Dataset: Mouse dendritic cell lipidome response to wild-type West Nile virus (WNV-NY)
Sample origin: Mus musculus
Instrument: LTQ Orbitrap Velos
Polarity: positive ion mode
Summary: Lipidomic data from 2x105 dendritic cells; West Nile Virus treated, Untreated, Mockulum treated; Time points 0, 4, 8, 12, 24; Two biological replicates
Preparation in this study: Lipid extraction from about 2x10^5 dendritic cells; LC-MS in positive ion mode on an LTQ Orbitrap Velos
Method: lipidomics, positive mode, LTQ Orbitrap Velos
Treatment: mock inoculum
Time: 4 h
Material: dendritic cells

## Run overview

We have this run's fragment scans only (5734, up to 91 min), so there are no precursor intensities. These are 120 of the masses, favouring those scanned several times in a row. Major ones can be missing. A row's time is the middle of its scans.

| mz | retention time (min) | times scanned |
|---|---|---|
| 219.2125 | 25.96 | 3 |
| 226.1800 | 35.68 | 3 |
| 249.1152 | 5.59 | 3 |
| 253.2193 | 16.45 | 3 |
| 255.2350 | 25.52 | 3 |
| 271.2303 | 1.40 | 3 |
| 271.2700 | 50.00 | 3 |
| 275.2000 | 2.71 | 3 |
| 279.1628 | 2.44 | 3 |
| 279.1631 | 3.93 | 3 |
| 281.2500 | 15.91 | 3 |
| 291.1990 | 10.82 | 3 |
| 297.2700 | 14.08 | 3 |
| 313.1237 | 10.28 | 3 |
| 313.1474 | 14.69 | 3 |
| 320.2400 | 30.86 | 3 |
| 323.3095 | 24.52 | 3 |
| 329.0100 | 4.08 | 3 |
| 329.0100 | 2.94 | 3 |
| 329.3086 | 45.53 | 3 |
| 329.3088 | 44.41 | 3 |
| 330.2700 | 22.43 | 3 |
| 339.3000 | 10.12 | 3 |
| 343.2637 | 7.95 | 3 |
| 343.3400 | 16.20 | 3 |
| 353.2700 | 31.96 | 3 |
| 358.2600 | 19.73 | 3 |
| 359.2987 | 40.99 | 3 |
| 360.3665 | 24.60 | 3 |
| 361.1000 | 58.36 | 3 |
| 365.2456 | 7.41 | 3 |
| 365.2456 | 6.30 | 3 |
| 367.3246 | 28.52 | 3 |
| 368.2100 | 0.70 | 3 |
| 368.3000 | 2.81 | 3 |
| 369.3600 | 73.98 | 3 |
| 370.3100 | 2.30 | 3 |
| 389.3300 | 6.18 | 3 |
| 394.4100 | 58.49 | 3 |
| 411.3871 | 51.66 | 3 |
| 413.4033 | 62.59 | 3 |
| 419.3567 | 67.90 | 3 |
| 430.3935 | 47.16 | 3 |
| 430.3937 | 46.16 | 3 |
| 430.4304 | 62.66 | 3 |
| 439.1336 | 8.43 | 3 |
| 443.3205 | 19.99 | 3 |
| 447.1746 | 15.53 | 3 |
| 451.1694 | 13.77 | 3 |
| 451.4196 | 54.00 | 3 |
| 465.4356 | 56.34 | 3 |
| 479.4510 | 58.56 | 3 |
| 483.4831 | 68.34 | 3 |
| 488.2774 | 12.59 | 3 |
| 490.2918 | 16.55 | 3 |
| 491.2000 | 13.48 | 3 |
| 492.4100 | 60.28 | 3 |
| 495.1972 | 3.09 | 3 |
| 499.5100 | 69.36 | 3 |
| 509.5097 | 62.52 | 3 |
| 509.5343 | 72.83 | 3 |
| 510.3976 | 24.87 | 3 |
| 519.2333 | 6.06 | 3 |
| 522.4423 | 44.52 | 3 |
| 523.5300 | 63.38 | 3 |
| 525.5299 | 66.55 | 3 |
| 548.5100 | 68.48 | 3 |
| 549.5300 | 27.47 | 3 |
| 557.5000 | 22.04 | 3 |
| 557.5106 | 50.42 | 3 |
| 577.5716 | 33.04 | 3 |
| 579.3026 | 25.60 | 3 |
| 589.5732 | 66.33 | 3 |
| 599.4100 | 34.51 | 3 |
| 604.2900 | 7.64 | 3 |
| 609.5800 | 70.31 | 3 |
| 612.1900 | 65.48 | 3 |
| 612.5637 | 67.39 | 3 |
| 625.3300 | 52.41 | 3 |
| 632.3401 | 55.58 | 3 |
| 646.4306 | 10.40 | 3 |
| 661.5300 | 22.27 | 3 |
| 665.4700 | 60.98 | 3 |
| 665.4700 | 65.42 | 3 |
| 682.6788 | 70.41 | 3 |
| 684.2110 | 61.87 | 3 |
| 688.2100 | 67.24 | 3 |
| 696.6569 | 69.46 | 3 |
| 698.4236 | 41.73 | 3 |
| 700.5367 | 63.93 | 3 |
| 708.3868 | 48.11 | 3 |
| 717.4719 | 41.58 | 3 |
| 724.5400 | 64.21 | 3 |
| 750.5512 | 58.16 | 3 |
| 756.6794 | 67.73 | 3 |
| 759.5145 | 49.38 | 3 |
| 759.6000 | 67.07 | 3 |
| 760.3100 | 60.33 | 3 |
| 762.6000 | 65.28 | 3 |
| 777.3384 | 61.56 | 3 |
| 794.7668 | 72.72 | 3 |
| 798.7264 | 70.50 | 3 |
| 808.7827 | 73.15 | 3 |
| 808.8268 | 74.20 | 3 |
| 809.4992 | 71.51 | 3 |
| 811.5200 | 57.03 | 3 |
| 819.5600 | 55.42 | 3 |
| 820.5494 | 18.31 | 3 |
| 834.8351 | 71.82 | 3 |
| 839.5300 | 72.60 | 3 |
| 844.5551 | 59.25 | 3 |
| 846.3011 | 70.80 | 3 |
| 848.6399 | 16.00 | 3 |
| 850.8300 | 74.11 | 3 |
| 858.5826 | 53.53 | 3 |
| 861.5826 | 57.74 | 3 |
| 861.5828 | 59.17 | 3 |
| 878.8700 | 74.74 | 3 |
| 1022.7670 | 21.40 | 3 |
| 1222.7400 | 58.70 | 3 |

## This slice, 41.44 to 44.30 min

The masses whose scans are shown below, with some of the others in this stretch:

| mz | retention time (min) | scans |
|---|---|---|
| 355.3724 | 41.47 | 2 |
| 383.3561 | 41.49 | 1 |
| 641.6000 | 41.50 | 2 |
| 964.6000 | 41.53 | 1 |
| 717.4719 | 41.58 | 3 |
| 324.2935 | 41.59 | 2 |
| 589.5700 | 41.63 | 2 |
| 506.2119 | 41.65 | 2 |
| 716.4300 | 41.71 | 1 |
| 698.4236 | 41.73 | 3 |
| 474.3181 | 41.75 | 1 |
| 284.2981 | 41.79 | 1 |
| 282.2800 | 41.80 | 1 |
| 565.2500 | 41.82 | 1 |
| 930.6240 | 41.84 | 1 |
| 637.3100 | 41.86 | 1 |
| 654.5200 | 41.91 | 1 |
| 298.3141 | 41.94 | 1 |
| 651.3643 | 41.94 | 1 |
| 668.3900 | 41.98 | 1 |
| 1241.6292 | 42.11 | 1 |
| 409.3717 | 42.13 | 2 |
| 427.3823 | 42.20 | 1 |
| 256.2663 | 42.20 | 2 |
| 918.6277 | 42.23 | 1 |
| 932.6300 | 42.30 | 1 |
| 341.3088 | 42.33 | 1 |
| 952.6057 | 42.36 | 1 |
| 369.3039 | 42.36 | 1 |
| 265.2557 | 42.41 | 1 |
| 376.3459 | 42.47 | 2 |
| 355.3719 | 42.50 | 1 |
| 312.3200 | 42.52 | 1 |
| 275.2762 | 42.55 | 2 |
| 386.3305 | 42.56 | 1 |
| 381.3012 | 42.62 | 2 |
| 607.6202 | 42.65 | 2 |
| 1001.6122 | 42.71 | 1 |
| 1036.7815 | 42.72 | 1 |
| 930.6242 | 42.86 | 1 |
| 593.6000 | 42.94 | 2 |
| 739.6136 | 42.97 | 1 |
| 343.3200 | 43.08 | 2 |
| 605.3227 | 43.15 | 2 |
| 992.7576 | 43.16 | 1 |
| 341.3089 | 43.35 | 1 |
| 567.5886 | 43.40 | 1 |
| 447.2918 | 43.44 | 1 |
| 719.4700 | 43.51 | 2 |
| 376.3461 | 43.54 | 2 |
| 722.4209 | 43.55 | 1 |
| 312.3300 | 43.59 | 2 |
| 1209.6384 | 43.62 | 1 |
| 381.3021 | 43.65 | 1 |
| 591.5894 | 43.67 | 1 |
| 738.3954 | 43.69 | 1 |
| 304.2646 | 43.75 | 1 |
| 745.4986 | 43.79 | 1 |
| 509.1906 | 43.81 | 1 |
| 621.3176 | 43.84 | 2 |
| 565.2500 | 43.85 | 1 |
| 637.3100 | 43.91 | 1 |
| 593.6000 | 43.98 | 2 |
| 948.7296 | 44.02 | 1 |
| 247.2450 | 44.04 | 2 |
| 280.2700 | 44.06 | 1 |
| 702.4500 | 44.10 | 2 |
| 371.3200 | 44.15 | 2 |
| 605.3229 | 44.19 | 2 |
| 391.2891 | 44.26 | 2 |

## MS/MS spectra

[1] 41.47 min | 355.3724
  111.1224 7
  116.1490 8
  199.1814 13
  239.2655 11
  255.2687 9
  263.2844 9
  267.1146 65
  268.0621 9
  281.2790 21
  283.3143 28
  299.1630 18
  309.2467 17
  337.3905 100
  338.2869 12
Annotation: Reads as siloxane background ion. A better scan would help confirm this. Estimated probability 0.93.

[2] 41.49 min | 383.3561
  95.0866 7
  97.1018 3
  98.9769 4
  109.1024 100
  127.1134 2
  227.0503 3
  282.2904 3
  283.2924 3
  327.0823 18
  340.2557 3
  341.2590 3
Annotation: Ion C24H47O3+, likely [M+H]+ of C24H46O3; structure open. A better scan would help confirm this. Estimated probability 0.73.

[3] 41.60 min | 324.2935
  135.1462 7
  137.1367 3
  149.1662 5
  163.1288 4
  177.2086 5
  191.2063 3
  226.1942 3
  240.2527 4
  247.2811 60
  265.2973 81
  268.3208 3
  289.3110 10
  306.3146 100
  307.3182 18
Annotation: Ion formula C20H38NO2+; adduct and structure open. A better scan would help confirm this. Some main peaks are unassigned, so the spectrum may be mixed.

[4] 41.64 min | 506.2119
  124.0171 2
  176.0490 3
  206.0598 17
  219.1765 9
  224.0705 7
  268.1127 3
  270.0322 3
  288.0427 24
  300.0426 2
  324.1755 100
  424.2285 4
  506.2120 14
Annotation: Candidate ion formulas, none certain: C22H38NO8P2+, score 0.54. Top candidate: [M+H]+ of C22H37NO8P2. Under C22H38NO8P2+: peaks explained: 424.2285 C22H35NO5P+, 324.1755 C17H27NO3P+, 288.0427 C7H16NO7P2+, 224.0705 C7H15NO5P+, 219.1765 C15H23O+, 206.0598 C7H13NO4P+. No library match.

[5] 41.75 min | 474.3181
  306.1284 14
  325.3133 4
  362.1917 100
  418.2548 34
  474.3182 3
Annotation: Mass differences fit C4H8 to 418.2548. Best ion formula, uncertain: C28H45NO3P+. Estimated probability 0.72. Likely class: Benzene and substituted derivatives.
Ranked candidates for C28H44NO3P [M+H]+:
CC(C)(C)c1ccc(OP(N)(=O)Oc2ccc(C(C)(C)C)cc2C(C)(C)C)c(C(C)(C)C)c1 (in silico) 0.18
other 0.82

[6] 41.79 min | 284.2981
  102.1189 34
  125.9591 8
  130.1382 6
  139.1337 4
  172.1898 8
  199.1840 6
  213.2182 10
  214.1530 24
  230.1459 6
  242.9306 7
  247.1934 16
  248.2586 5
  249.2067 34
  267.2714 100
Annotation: Mass differences fit NH3 to 267.2714. Ion formula C18H38NO+; adduct and structure open.

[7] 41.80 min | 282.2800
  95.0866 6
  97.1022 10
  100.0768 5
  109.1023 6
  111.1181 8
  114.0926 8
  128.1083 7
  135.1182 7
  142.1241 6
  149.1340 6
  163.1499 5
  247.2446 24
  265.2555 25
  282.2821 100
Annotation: Mass differences fit H2O + NH3 to 247.2446. Tentatively the lipid FA 18:1 amide (C18H35NO, [M+H]+). Estimated probability 0.53.

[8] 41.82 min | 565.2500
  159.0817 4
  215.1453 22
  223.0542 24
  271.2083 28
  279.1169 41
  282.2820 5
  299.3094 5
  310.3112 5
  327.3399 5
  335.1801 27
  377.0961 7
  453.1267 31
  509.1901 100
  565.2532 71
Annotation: Mass differences fit C4H8 to 509.1901. Fragments: 509.1901 C25H35O7P2+, 453.1267 C21H27O7P2+. Best ion formula, uncertain: C29H43O7P2+. Estimated probability 0.58.

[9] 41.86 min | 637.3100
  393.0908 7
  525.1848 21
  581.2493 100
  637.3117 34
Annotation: Mass differences fit C4H8 to 581.2493. Candidate ion formulas, none certain: C29H49O15+, score 0.47. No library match.

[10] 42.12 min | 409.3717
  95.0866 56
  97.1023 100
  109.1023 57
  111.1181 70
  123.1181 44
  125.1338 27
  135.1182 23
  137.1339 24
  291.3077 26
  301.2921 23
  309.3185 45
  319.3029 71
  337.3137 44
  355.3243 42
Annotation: Ion formula C26H49O3+; adduct and structure open. Estimated probability 0.93.

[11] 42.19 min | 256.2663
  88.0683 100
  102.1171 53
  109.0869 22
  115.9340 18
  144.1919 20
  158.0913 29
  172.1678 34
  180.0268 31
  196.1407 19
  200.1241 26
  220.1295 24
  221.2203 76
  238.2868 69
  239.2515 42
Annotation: Best ion formula, uncertain: C16H34NO+. A better scan would help confirm this. Some main peaks are unassigned, so the spectrum may be mixed.

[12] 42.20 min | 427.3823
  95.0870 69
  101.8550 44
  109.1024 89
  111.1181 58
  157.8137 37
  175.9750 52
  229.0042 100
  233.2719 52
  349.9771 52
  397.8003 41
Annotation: Best ion formula, uncertain: C26H51O4+. Another ion of the same compound would help confirm this.

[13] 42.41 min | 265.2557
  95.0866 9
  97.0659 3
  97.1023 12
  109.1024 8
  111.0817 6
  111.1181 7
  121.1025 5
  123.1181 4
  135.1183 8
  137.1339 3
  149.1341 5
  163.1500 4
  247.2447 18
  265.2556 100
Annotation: Mass differences fit H2O to 247.2447. Ion formula C18H33O+; adduct and structure open. Estimated probability 1.00. Likely class: Fatty Acyls.

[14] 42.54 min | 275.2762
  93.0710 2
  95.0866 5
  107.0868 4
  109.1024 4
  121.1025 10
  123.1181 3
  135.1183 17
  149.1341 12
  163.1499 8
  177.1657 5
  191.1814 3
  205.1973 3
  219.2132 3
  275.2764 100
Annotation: Peaks explained: 149.1341 C11H17+, 135.1183 C10H15+. Ion formula C20H35+; adduct and structure open. Estimated probability 1.00. Likely class: Unsaturated hydrocarbons.

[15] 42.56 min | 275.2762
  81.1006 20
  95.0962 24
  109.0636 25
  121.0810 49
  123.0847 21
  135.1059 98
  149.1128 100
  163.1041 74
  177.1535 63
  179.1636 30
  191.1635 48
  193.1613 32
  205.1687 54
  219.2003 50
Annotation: Ion formula C20H35+; adduct and structure open. A better scan would help confirm this. Some main peaks are unassigned, so the spectrum may be mixed.

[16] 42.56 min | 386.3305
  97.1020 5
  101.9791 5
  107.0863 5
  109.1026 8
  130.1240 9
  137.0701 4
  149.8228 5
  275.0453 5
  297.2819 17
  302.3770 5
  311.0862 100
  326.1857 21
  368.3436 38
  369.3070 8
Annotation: Small ions: 109.1026 C8H13+, 97.1020 C7H13+. No formula scored well. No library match.

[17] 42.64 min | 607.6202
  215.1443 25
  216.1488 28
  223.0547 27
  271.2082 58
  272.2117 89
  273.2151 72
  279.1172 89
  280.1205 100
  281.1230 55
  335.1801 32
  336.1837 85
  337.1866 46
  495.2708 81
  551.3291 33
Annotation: No formula scored well. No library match.

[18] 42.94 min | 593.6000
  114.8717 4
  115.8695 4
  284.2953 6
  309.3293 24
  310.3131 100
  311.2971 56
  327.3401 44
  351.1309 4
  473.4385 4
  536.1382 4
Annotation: Best ion formula, uncertain: C38H77N2O2+. A better scan would help confirm this. Estimated probability 0.55.
Ranked candidates for C38H76N2O2 [M+H]+:
CCCCCCCCCCCCCCCCCC(=O)NCCNC(=O)CCCCCCCCCCCCCCCCC 0.30
other 0.70

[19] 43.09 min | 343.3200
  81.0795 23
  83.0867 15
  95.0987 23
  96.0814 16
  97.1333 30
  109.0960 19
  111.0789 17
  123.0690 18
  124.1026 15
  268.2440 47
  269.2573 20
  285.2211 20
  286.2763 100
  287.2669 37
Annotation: Small ions: 96.0814 C6H10N+, 83.0867 C6H11+. No formula scored well. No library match.

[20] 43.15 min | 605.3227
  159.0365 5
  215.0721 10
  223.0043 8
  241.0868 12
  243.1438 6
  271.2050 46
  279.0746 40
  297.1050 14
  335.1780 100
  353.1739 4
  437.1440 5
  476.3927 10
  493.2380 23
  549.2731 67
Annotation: Likely Bis (2,4-di-tert-butylphenyl) pentaerythritol diphosphite, CC(C)(C)c1ccc(OP2OCC3(CO2)COP(Oc2ccc(C(C)(C)C)cc2C(C)(C)C)OC3)c(C(C)(C)C)c1 (C33H50O6P2, [M+H]+). Estimated probability 0.73. Likely class: Benzene and substituted derivatives. A better scan would help confirm this.
Ranked candidates for C33H50O6P2 [M+H]+:
Bis (2,4-di-tert-butylphenyl) pentaerythritol diphosphite, CC(C)(C)c1ccc(OP2OCC3(CO2)COP(Oc2ccc(C(C)(C)C)cc2C(C)(C)C)OC3)c(C(C)(C)C)c1 0.73
other 0.27

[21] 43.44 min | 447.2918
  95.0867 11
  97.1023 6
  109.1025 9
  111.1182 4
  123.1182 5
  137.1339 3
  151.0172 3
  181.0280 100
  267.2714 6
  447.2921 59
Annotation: Ion C23H44O6P+, likely [M+H]+ of C23H43O6P; structure open. Estimated probability 0.71.
Ranked candidates for C23H43O6P [M+H]+:
CCCCCCCCCCCCCCCCCC(=O)OCC12COP(=O)(OC1)OC2 (in silico) 0.17
other 0.83

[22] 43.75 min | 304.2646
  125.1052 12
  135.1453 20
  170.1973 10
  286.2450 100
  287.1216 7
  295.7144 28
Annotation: Best ion formula, uncertain: C18H35NNaO+. Another ion of the same compound would help confirm this.

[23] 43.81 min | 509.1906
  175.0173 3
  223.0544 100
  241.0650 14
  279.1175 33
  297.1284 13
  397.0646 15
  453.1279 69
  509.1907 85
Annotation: Reads as metal adduct ion. Estimated probability 0.66.

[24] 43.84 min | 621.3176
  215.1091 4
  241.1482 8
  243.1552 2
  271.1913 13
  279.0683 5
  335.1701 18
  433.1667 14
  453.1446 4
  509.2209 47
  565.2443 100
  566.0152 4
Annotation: Ion formula C33H51O7P2+; adduct and structure open. A better scan would help confirm this.

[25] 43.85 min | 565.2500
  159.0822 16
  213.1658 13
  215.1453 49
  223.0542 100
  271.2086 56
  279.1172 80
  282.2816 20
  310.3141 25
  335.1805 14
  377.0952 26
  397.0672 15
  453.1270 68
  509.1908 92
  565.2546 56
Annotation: Mass differences fit C4H8 to 509.1908. Fragment formulas: 509.1908 C25H35O7P2+, 223.0542 C11H12O3P+. Best ion formula, uncertain: C29H43O7P2+. Estimated probability 0.58.

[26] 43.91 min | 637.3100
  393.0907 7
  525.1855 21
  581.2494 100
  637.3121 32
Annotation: Mass differences fit C4H8 to 581.2494. Candidate ion formulas, none certain: C29H49O15+, score 0.47. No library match.

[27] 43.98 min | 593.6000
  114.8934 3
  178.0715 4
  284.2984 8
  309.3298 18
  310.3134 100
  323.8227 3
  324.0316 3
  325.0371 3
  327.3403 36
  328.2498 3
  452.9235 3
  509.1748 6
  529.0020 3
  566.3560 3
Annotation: Assigned ions: 327.3403 C20H43N2O+, 310.3134 C20H40NO+, 309.3298 C20H41N2+, 284.2984 C18H38NO+. Likely CCCCCCCCCCCCCCCCCC(=O)NCCNC(=O)CCCCCCCCCCCCCCCCC or a close isomer (C38H76N2O2, [M+H]+). Estimated probability 0.73. Likely class: Fatty Acyls.

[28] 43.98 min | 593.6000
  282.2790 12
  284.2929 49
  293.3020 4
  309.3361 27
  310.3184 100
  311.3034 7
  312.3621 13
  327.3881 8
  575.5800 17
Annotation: Best ion formula, uncertain: C38H77N2O2+. Some main peaks are unassigned, so the spectrum may be mixed.

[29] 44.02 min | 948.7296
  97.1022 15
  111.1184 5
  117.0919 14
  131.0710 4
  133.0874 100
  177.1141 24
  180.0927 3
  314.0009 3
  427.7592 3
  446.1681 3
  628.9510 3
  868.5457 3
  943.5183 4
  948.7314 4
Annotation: Ion C48H102NO16+, likely [M+NH4]+ of C48H98O16; structure open. Estimated probability 0.91. Likely class: Organooxygen compounds.

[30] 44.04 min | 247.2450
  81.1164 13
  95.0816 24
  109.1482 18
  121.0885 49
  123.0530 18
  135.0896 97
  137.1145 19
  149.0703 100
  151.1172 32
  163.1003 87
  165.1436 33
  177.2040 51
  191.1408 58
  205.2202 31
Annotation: Ion formula C18H31+; adduct and structure open. A better scan would help confirm this. Some main peaks are unassigned, so the spectrum may be mixed.

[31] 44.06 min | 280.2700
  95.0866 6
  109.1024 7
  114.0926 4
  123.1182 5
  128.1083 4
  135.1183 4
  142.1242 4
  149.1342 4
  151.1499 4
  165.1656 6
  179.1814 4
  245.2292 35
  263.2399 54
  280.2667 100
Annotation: No formula scored well. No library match.

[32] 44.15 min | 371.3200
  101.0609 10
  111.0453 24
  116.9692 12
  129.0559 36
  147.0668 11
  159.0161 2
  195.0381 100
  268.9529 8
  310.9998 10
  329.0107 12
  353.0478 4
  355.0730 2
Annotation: Ion formula C22H43O4+; adduct and structure open. Some main peaks are unassigned, so the spectrum may be mixed.

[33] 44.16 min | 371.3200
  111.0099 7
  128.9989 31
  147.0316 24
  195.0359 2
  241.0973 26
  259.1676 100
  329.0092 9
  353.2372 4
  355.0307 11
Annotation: Ion formula C22H43O4+; adduct and structure open. A better scan would help confirm this. Some main peaks are unassigned, so the spectrum may be mixed.

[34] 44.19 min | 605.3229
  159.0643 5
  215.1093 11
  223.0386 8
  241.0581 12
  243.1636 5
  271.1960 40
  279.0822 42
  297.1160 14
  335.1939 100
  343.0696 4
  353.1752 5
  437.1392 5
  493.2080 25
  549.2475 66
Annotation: Ion formula C33H51O6P2+; adduct and structure open. A better scan would help confirm this.

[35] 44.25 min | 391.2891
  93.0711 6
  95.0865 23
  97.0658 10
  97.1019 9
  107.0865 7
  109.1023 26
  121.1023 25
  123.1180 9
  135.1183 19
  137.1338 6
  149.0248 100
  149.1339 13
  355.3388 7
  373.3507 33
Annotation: Best ion formula, uncertain: C24H39O4+. Estimated probability 0.68.

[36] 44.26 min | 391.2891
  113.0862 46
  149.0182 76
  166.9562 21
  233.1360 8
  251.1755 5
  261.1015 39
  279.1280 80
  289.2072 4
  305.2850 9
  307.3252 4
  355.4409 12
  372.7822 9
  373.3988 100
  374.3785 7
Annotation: Best ion formula, uncertain: C24H39O4+. A better scan would help confirm this. Some main peaks are unassigned, so the spectrum may be mixed.

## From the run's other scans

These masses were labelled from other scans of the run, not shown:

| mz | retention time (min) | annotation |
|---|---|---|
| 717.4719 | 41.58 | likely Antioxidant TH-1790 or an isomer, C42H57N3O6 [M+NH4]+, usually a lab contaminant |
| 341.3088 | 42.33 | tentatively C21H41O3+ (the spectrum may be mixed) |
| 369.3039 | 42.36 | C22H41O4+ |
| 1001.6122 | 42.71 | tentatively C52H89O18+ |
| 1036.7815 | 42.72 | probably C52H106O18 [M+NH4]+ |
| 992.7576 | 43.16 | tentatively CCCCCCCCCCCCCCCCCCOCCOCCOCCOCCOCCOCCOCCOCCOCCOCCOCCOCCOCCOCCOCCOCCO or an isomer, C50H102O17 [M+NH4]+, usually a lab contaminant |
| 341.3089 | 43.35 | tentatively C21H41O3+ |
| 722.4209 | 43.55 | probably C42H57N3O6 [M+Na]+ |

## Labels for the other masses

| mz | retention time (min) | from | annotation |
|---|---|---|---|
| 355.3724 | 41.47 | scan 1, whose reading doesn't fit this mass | unknown |
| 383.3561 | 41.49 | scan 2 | probably C24H46O3 [M+H]+ |
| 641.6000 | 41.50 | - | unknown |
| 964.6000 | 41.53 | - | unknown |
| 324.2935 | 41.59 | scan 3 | probably C20H38NO2+ (the spectrum may be mixed) |
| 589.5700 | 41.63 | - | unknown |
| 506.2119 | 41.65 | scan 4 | unknown |
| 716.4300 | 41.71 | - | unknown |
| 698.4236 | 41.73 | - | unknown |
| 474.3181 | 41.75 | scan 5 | tentatively C28H45NO3P+ |
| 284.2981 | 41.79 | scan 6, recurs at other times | probably C18H38NO+ (perhaps background, or a peak's tail) |
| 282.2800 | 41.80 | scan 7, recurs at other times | tentatively FA 18:1 amide, C18H35NO [M+H]+, usually a lab contaminant (perhaps background, or a peak's tail) |
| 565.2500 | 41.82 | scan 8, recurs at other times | tentatively C29H43O7P2+ (perhaps background, or a peak's tail) |
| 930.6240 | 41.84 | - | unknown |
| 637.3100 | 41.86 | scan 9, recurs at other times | unknown (perhaps background, or a peak's tail) |
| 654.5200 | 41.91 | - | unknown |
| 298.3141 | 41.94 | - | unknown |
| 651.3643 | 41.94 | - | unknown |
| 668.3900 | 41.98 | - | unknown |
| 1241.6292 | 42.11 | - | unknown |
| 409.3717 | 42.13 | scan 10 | C26H49O3+ |
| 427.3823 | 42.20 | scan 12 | tentatively C26H51O4+ |
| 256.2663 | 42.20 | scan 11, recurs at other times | tentatively C16H34NO+ (the spectrum may be mixed) (perhaps background, or a peak's tail) |
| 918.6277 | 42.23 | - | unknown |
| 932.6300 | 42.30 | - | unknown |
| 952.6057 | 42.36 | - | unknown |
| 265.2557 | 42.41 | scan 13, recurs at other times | C18H33O+ (perhaps background, or a peak's tail) |
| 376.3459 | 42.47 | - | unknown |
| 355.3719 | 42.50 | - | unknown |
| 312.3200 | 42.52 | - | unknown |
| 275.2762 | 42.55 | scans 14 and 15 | C20H35+ |
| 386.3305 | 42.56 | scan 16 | unknown |
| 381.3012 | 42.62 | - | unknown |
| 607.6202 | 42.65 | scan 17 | unknown |
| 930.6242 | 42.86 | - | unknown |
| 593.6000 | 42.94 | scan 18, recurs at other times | tentatively C38H77N2O2+ (perhaps background, or a peak's tail) |
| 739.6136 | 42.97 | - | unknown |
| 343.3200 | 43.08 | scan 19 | unknown |
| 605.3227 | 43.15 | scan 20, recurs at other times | likely Bis (2,4-di-tert-butylphenyl) pentaerythritol diphosphite, C33H50O6P2 [M+H]+, usually a lab contaminant (perhaps background, or a peak's tail) |
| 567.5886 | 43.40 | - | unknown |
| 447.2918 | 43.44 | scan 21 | probably C23H43O6P [M+H]+ |
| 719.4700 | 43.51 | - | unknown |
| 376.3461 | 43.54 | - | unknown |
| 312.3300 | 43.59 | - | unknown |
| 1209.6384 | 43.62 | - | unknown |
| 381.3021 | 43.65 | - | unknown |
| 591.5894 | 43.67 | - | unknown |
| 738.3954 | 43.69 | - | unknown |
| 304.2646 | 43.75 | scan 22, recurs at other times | tentatively C18H35NNaO+ (perhaps background, or a peak's tail) |
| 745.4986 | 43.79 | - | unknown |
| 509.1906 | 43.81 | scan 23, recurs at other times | probably a metal adduct ion (perhaps background, or a peak's tail) |
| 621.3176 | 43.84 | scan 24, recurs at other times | probably C33H51O7P2+ (perhaps background, or a peak's tail) |
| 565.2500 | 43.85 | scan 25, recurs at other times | tentatively C29H43O7P2+ (perhaps background, or a peak's tail) |
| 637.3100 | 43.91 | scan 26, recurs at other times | unknown (perhaps background, or a peak's tail) |
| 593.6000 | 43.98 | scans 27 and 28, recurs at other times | likely CCCCCCCCCCCCCCCCCC(=O)NCCNC(=O)CCCCCCCCCCCCCCCCC or an isomer, C38H76N2O2 [M+H]+, usually a lab contaminant (perhaps background, or a peak's tail) |
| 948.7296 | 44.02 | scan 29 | probably C48H98O16 [M+NH4]+ |
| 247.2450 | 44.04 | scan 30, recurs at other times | probably C18H31+ (the spectrum may be mixed) (perhaps background, or a peak's tail) |
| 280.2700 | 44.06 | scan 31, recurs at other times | unknown (perhaps background, or a peak's tail) |
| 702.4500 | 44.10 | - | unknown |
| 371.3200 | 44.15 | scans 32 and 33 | probably C22H43O4+ (the spectrum may be mixed) |
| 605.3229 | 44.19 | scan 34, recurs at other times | probably C33H51O6P2+ (perhaps background, or a peak's tail) |
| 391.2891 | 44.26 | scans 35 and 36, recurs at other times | tentatively C24H39O4+ (perhaps background, or a peak's tail) |